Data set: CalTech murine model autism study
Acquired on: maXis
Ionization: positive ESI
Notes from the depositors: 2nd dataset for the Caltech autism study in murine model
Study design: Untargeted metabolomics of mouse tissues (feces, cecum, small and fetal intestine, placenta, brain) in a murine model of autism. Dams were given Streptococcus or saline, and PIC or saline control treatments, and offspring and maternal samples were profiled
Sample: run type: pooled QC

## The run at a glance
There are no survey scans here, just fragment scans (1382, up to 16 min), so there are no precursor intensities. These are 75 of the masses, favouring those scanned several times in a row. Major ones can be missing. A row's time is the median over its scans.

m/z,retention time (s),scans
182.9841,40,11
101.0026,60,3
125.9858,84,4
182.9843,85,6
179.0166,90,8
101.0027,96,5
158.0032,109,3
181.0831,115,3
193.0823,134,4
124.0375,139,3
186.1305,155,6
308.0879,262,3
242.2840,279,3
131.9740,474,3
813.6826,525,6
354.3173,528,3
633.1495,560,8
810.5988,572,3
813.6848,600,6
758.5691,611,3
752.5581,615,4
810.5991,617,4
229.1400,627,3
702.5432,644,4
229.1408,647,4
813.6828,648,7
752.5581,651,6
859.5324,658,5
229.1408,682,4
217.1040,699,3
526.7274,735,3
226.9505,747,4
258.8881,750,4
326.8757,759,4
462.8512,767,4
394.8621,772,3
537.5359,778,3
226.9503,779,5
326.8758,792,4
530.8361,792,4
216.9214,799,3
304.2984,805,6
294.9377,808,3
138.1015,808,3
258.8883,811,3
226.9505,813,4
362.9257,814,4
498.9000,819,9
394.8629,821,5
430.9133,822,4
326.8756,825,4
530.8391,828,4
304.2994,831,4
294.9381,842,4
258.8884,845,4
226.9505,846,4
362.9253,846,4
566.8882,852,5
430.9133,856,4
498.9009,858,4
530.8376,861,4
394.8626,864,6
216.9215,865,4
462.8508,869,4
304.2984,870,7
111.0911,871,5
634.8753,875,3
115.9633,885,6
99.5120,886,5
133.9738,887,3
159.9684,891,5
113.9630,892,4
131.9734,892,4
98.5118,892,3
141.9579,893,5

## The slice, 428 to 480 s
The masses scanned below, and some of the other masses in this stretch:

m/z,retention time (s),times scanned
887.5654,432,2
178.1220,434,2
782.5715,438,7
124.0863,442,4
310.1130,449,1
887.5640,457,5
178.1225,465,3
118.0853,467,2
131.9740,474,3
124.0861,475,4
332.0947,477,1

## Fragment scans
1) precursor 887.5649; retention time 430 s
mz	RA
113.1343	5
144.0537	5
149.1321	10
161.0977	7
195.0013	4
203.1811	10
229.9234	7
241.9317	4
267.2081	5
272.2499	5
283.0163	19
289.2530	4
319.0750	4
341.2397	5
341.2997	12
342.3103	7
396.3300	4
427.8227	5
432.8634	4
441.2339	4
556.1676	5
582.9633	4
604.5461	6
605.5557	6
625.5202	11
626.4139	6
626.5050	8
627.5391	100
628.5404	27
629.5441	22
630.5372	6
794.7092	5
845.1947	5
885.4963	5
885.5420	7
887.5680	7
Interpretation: Tentative composition C47H84O13P+.

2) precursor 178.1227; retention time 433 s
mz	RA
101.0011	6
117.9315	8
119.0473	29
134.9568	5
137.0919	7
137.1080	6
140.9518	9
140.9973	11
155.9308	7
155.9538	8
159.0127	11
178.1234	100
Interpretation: Tentative composition C11H16NO+.

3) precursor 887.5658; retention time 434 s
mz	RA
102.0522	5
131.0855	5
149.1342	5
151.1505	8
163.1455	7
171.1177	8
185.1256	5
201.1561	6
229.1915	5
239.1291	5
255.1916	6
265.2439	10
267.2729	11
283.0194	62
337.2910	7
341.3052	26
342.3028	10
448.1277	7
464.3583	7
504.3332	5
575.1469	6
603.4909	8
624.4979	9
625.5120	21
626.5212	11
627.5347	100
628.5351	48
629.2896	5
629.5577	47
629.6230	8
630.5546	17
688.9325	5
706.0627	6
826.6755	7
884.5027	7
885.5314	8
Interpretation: Probably PI 38:4, C47H83O13P, as [M+H]+. (p = 0.74).
Peak assignments: 629.6230: C43H81O2+ | 629.5577: C38H78O4P+ | 627.5347: C41H71O4+ | 603.4909: C38H68O3P+ | 341.3052: C21H41O3+ | 337.2910: C25H37+ | 283.0194: C8H12O9P+ | 239.1291: C13H19O4+ | 171.1177: C13H15+ | 131.0855: C10H11+

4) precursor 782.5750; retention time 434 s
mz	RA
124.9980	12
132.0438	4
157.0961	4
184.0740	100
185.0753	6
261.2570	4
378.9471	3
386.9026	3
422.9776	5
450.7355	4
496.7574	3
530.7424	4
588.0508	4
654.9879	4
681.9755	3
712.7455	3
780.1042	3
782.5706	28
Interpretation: Tentative composition C44H81NO8P+. (p = 0.57) Class: Glycerophospholipids.

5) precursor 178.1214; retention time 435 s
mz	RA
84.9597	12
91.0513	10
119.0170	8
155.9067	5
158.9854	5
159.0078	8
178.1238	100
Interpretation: Tentative composition C11H16NO+. A better scan would help confirm this.

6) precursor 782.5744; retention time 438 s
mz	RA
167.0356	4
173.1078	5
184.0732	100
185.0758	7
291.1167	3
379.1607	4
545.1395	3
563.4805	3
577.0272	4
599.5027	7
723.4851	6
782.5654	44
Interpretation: Tentative composition C44H81NO8P+. (p = 0.54). Class: Glycerophospholipids.
Peak assignments: 782.5654: precursor | 599.5027: C39H67O4+ (C5H14NO4P lost) | 184.0732: C5H15NO4P+

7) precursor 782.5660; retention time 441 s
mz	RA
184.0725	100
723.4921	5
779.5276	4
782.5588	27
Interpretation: Probably PC 36:4, C44H80NO8P, as [M+H]+. (p = 0.74).
Peak assignments: 782.5588: precursor | 723.4921: C41H72O8P+ (C3H9N lost) | 184.0725: C5H15NO4P+

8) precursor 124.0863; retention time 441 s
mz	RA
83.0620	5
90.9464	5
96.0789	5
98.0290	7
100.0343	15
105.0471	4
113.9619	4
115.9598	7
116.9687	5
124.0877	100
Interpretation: Tentative composition C6H10N3+. A better scan would help confirm this.

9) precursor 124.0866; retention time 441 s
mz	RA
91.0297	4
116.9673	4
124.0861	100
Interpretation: Tentative composition C6H10N3+. A better scan would help confirm this.

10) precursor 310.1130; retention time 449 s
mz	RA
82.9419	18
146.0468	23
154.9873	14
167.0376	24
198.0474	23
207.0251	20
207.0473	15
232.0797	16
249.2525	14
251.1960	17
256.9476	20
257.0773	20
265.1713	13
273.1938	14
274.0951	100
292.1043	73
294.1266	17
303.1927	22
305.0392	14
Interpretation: Ion C11H20NO9+, likely [M+H]+ of C11H19NO9; structure open.

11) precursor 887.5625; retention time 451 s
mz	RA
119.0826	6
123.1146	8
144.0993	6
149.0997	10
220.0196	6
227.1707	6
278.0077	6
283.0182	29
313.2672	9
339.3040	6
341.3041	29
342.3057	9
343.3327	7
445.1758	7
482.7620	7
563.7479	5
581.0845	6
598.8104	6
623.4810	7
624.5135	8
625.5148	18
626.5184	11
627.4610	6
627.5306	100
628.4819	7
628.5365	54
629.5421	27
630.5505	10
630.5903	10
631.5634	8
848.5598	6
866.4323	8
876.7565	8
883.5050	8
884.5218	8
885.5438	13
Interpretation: Probably PI 38:4, C47H83O13P, as [M+H]+. (p = 0.74).
Peak assignments: 631.5634: C41H75O4+ | 627.5306: C41H71O4+ | 623.4810: C37H68O5P+ | 343.3327: C25H43+ | 341.3041: C21H41O3+ | 339.3040: C25H39+

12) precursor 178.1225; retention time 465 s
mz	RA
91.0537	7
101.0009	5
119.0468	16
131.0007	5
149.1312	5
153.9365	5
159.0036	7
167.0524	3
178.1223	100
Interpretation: The ion is C11H16NO+.

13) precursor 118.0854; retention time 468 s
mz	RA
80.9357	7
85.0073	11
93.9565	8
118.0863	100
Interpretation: Tentative composition C5H12NO2+. A better scan would help confirm this.

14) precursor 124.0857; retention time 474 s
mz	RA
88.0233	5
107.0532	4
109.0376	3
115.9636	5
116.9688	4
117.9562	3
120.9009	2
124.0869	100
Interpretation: The ion is C6H10N3+. A better scan would help confirm this.

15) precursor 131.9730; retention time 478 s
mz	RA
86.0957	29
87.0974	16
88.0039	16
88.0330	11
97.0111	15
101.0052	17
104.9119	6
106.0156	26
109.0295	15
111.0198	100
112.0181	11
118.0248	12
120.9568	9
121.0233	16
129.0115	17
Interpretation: Not annotated.

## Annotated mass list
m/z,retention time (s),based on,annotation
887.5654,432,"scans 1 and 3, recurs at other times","likely PI 38:4, C47H83O13P [M+H]+ (perhaps background, or a peak's tail)"
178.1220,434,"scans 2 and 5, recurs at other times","tentatively C11H16NO+ (perhaps background, or a peak's tail)"
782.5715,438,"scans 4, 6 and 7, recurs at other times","likely PC 36:4, C44H80NO8P [M+H]+ (perhaps background, or a peak's tail)"
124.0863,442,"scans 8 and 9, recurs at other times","tentatively C6H10N3+ (perhaps background, or a peak's tail)"
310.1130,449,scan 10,probably C11H19NO9 [M+H]+
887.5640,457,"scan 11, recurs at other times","likely PI 38:4, C47H83O13P [M+H]+ (perhaps background, or a peak's tail)"
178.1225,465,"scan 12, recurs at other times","probably C11H16NO+ (perhaps background, or a peak's tail)"
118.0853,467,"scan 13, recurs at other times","tentatively C5H12NO2+ (perhaps background, or a peak's tail)"
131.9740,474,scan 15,unknown
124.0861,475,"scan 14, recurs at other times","probably C6H10N3+ (perhaps background, or a peak's tail)"
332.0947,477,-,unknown